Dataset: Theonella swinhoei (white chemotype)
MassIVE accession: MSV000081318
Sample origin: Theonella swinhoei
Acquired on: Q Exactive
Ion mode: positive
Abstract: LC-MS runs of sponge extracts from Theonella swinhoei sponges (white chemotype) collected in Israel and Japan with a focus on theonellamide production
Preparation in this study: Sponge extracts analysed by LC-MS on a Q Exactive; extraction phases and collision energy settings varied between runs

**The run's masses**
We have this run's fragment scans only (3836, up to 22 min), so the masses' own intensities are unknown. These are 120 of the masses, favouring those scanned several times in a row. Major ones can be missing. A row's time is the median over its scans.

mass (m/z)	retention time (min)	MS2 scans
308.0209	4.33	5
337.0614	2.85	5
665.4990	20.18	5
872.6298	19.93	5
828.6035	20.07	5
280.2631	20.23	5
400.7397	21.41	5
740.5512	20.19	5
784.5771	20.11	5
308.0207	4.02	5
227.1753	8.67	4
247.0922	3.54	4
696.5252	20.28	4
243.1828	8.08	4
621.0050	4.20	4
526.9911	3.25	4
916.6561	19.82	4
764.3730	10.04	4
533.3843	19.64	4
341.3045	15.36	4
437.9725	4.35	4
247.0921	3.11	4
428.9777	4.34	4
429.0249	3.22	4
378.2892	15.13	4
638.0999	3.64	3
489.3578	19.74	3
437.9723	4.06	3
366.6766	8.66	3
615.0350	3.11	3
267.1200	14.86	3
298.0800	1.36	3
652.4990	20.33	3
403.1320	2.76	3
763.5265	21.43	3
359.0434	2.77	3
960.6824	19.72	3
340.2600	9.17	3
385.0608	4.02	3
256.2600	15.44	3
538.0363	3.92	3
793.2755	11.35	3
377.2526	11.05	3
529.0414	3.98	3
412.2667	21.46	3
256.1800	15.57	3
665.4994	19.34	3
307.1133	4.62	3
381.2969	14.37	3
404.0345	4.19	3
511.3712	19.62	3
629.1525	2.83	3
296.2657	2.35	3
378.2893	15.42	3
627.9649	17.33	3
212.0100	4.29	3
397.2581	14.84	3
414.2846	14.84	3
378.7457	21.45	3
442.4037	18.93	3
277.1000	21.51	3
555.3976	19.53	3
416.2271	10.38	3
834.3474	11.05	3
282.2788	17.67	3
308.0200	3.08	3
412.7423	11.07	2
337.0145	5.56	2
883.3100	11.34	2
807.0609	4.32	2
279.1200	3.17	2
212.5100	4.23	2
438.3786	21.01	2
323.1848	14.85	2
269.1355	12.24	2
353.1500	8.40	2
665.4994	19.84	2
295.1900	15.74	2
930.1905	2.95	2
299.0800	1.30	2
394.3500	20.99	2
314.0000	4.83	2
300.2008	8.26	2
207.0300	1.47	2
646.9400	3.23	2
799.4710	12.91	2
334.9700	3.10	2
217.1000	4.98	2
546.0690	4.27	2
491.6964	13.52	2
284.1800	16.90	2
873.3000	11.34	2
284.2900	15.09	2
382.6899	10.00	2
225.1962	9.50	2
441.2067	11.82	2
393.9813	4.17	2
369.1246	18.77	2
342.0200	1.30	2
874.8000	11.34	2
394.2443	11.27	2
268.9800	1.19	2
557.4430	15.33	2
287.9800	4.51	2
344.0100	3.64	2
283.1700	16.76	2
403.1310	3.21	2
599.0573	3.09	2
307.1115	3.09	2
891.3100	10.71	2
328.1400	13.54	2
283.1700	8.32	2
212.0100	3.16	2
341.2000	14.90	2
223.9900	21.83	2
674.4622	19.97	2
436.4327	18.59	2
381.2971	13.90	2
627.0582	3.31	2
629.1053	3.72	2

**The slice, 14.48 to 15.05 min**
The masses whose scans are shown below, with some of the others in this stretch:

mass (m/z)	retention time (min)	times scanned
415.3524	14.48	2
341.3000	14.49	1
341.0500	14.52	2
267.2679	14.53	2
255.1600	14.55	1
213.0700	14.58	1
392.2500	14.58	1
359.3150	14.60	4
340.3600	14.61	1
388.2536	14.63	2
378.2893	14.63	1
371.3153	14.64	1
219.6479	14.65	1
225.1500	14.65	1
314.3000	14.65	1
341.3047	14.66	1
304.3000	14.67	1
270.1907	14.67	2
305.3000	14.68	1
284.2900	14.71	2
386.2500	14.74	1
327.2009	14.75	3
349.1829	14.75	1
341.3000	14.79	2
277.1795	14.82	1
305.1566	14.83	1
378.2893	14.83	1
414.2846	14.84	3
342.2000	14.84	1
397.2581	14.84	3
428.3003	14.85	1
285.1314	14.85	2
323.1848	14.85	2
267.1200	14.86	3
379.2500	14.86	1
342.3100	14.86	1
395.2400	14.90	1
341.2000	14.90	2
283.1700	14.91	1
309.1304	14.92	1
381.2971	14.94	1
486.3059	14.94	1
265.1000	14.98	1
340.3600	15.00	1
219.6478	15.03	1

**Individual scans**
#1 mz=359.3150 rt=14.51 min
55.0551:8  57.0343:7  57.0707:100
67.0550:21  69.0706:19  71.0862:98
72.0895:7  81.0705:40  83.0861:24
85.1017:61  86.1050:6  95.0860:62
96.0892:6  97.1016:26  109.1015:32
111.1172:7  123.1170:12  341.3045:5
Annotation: C21H42O4, seen as [M+H]+: MG 18:0. Belongs to monoacylglycerol.

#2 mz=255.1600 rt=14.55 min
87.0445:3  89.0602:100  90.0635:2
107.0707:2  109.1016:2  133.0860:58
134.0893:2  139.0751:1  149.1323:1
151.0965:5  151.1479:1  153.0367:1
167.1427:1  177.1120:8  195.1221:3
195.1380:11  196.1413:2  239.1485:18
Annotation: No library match. No formula scored well. Low-mass fragments fit 133.0860 C6H13O3+, 89.0602 C4H9O2+.

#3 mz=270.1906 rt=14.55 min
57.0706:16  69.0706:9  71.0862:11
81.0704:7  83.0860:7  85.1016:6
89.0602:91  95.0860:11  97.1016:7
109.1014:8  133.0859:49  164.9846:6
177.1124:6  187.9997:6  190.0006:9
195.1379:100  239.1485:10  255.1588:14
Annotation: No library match. No formula scored well. Mass differences fit CH5N to 239.1485. Low-mass fragments fit 109.1014 C8H13+, 95.0860 C7H11+, 81.0704 C6H9+, 71.0862 C5H11+, 69.0706 C5H9+.

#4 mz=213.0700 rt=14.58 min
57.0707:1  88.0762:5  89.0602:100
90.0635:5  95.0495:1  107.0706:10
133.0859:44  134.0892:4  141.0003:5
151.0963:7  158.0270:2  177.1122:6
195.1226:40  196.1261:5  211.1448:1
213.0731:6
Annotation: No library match. No formula scored well. Low-mass fragments fit 88.0762 C4H10NO+.

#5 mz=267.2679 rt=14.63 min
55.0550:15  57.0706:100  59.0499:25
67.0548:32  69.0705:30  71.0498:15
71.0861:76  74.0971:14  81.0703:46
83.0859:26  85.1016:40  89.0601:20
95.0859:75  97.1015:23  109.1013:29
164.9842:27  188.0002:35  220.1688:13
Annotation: Composition C18H35O+; not identified further. Class: Fatty Acyls.

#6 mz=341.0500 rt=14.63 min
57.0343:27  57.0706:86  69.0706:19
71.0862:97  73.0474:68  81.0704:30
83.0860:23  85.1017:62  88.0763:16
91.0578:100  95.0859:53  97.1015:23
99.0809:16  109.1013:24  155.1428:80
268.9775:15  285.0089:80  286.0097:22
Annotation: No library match. No formula scored well. Low-mass fragments fit 95.0859 C7H11+, 85.1017 C6H13+, 81.0704 C6H9+, 71.0862 C5H11+, 57.0706 C4H9+.

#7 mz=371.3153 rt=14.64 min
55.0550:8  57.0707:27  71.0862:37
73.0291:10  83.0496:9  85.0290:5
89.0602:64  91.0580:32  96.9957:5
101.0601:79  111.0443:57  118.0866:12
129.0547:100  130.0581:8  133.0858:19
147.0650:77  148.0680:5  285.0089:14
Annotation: Assigned product ions: 129.0547 C6H9O3+, 101.0601 C5H9O2+. Likely Di(2-ethylhexyl) adipate, CCCCC(CC)COC(=O)CCCCC(=O)OCC(CC)CCCC or a close isomer (C22H42O4, [M+H]+). Class: Fatty Acyls.
Chance of each structure for C22H42O4 [M+H]+: Di(2-ethylhexyl) adipate, CCCCC(CC)COC(=O)CCCCC(=O)OCC(CC)CCCC, p=0.41; something else, p=0.59

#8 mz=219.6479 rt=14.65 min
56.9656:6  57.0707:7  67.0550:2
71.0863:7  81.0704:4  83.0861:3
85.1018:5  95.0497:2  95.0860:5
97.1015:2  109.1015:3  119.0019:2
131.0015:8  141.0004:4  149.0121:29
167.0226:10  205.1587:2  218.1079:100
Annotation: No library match. No formula scored well.

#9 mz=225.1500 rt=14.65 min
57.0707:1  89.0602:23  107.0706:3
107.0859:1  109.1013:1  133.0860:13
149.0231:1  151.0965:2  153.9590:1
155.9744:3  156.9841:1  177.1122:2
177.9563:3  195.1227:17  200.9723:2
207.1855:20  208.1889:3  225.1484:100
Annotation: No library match. No formula scored well. Low-mass fragments fit 133.0860 C6H13O3+, 107.0706 C4H11O3+, 89.0602 C4H9O2+.

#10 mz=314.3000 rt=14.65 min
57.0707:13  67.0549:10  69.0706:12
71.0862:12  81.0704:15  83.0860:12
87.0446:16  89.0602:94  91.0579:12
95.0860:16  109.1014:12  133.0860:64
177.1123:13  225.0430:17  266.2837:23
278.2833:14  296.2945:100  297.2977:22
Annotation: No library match. No formula scored well. Low-mass fragments fit 95.0860 C7H11+, 89.0602 C4H9O2+, 87.0446 C4H7O2+, 83.0860 C6H11+, 81.0704 C6H9+.

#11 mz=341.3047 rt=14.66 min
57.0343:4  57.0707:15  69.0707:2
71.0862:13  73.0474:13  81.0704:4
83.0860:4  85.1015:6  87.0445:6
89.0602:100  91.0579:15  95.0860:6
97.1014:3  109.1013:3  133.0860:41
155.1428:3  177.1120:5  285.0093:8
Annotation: Assigned ions: 95.0860 C7H11+, 85.1015 C6H13+, 71.0862 C5H11+, 57.0707 C4H9+. Composition C21H41O3+; not identified further.

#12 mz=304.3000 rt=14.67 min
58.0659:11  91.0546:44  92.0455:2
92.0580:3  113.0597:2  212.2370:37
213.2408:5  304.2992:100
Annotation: Best ion formula, uncertain: C21H38N+. The call may need more than this one scan.
Chance of each structure for C21H38N [M]+: Benzododecinium, CCCCCCCCCCCC[N+](C)(C)Cc1ccccc1, p=0.53; something else, p=0.47

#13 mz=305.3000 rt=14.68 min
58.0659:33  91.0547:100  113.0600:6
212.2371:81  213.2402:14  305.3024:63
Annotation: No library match. No formula scored well. Low-mass fragments fit 91.0547 C7H7+.

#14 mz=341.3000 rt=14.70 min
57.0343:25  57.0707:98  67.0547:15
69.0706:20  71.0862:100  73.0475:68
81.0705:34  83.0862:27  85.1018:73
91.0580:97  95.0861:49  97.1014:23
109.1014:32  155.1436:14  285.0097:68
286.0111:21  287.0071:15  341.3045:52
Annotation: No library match. No formula scored well. Low-mass fragments fit 109.1014 C8H13+, 95.0861 C7H11+, 85.1018 C6H13+, 81.0705 C6H9+, 71.0862 C5H11+.

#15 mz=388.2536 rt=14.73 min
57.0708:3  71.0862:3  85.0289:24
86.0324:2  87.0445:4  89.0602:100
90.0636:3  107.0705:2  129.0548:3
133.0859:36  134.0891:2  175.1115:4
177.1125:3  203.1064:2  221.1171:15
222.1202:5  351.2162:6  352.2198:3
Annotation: Fragments: 133.0859 C6H13O3+, 89.0602 C4H9O2+, 85.0289 C4H5O2+. Likely Octaethylene glycol, OCCOCCOCCOCCOCCOCCOCCOCCO or a close isomer (C16H34O9, [M+NH4]+).
Chance of each structure for C16H34O9 [M+NH4]+: Octaethylene glycol, OCCOCCOCCOCCOCCOCCOCCOCCO, p=0.43; something else, p=0.57

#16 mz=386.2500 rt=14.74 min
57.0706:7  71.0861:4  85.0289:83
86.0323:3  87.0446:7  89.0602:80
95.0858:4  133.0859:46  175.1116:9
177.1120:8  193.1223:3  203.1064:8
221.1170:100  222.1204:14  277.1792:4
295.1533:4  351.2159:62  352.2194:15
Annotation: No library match. No formula scored well. Low-mass fragments fit 133.0859 C6H13O3+, 89.0602 C4H9O2+, 87.0446 C4H7O2+, 85.0289 C4H5O2+.

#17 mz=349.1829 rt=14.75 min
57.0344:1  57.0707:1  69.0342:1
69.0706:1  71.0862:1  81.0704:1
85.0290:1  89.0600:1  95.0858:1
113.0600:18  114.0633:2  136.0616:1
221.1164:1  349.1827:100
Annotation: [M+Na]+ of C14H30O8, probably heptaethylene glycol, OCCOCCOCCOCCOCCOCCOCCO. Class: Organooxygen compounds. Another ion of the same compound would help confirm this.

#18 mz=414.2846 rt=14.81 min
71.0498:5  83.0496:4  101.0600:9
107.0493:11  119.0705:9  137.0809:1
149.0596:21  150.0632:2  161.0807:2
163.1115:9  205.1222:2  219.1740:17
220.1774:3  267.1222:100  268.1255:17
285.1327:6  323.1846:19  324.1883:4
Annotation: Composition C22H40NO6+; not identified further. Another ion of the same compound would help confirm this. Some main peaks are unassigned, so the spectrum may be mixed.

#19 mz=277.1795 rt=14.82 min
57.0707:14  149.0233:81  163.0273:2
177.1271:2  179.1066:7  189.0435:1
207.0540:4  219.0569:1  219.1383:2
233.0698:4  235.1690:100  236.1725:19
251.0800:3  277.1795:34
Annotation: C17H25O3+; most likely C17H24O3 as [M+H]+. No structure assigned.

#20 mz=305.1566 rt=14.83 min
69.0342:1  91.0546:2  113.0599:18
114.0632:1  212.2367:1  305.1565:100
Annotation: [M+Na]+ of C12H26O7, probably Hexaethylene glycol, OCCOCCOCCOCCOCCOCCO. Class: Organooxygen compounds. Another ion of the same compound would help confirm this.

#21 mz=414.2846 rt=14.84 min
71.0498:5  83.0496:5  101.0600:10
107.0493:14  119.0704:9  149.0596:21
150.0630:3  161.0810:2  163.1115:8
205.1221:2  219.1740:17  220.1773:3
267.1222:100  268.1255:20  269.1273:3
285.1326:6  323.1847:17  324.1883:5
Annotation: Fragments: 163.1115 C11H15O+, 149.0596 C9H9O2+, 119.0704 C5H11O3+, 107.0493 C7H7O+, 101.0600 C5H9O2+, 71.0498 C4H7O+. Composition C22H40NO6+; not identified further. Some main peaks are unassigned, so the spectrum may be mixed.

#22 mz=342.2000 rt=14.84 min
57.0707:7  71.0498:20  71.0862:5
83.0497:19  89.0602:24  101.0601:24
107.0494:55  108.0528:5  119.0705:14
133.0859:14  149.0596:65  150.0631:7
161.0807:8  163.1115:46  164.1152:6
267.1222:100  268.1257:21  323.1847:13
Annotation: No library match. No formula scored well. Low-mass fragments fit 107.0494 C7H7O+, 101.0601 C5H9O2+, 89.0602 C4H9O2+, 83.0497 C5H7O+, 71.0498 C4H7O+.

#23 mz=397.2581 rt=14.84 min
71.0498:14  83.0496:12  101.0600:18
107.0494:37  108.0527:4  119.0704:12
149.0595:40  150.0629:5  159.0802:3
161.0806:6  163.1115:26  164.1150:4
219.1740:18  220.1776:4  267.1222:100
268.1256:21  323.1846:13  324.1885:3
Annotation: Composition C22H37O6+; not identified further.

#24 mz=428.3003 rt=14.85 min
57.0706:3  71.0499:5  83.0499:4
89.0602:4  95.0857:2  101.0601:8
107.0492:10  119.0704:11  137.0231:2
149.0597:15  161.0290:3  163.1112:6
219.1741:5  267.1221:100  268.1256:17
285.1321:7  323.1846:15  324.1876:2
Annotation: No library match. No formula scored well. Low-mass fragments fit 119.0704 C5H11O3+, 107.0492 C7H7O+, 101.0601 C5H9O2+.

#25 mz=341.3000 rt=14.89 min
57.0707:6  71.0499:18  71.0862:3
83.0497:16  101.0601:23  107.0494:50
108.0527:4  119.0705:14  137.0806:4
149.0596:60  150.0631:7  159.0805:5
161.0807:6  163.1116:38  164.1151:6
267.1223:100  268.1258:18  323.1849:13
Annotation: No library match. No formula scored well. Low-mass fragments fit 119.0705 C5H11O3+, 107.0494 C7H7O+, 101.0601 C5H9O2+, 83.0497 C5H7O+, 71.0499 C4H7O+.

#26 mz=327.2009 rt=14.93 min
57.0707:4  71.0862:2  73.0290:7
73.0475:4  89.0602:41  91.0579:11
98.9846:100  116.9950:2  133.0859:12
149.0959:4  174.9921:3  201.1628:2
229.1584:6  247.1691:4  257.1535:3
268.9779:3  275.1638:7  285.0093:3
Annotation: Best ion formula, uncertain: C14H31O8+. The call may need more than this one scan. Some main peaks are unassigned, so the spectrum may be mixed.

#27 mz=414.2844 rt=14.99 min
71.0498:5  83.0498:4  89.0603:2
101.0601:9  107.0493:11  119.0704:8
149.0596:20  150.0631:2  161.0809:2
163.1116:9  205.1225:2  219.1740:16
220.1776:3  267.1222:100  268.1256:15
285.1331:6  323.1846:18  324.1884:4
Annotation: Composition C22H40NO6+; not identified further. Some main peaks are unassigned, so the spectrum may be mixed.

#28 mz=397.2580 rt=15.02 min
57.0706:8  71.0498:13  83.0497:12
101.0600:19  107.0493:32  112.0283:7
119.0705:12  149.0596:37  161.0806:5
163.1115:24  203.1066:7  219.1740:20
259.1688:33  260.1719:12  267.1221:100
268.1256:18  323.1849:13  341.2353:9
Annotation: Composition C22H37O6+; not identified further.

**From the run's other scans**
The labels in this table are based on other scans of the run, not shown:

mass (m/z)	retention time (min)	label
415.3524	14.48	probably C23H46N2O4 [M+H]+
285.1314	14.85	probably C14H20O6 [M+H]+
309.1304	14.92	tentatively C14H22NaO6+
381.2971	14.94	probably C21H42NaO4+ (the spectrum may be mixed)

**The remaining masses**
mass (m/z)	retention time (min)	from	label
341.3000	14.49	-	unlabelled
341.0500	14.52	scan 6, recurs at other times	unlabelled (perhaps background, or a peak's tail)
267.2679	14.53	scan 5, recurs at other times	C18H35O+ (perhaps background, or a peak's tail)
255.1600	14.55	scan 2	unlabelled
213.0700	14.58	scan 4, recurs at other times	unlabelled (perhaps background, or a peak's tail)
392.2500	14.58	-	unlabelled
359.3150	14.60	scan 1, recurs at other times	putatively MG 18:0, C21H42O4 [M+H]+ (perhaps background, or a peak's tail)
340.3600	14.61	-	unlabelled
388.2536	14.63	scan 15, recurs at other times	likely Octaethylene glycol or an isomer, C16H34O9 [M+NH4]+, usually a lab contaminant (perhaps background, or a peak's tail)
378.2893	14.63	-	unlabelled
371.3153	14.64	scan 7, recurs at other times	likely Di(2-ethylhexyl) adipate or an isomer, C22H42O4 [M+H]+, usually a lab contaminant (perhaps background, or a peak's tail)
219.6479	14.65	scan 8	unlabelled
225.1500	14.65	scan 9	unlabelled
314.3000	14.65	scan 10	unlabelled
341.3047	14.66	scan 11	C21H41O3+
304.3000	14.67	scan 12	tentatively C21H38N+
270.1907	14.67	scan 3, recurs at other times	unlabelled (perhaps background, or a peak's tail)
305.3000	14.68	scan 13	unlabelled
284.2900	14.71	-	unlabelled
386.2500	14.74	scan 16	unlabelled
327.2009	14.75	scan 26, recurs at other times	tentatively C14H31O8+ (the spectrum may be mixed) (perhaps background, or a peak's tail)
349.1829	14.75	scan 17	likely heptaethylene glycol, C14H30O8 [M+Na]+, usually a lab contaminant
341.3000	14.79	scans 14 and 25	unlabelled
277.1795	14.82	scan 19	probably C17H24O3 [M+H]+
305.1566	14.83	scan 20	likely Hexaethylene glycol, C12H26O7 [M+Na]+, usually a lab contaminant
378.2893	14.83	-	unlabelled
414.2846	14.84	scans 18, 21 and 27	probably C22H40NO6+ (the spectrum may be mixed)
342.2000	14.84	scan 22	unlabelled
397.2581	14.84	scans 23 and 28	C22H37O6+
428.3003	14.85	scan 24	unlabelled
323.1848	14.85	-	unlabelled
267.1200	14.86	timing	probably [M+H-H2O]+ of the molecule that gives 285.1314 (C14H20O6)
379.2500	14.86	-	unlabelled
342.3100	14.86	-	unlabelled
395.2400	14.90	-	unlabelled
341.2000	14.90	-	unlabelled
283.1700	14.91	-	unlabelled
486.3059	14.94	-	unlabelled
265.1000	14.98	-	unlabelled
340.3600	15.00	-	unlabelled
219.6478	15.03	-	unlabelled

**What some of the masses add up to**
- At 14.85 min, 2 masses probably come from one molecule, C14H20O6: 285.1314 [M+H]+ and 267.1200 [M+H-H2O]+.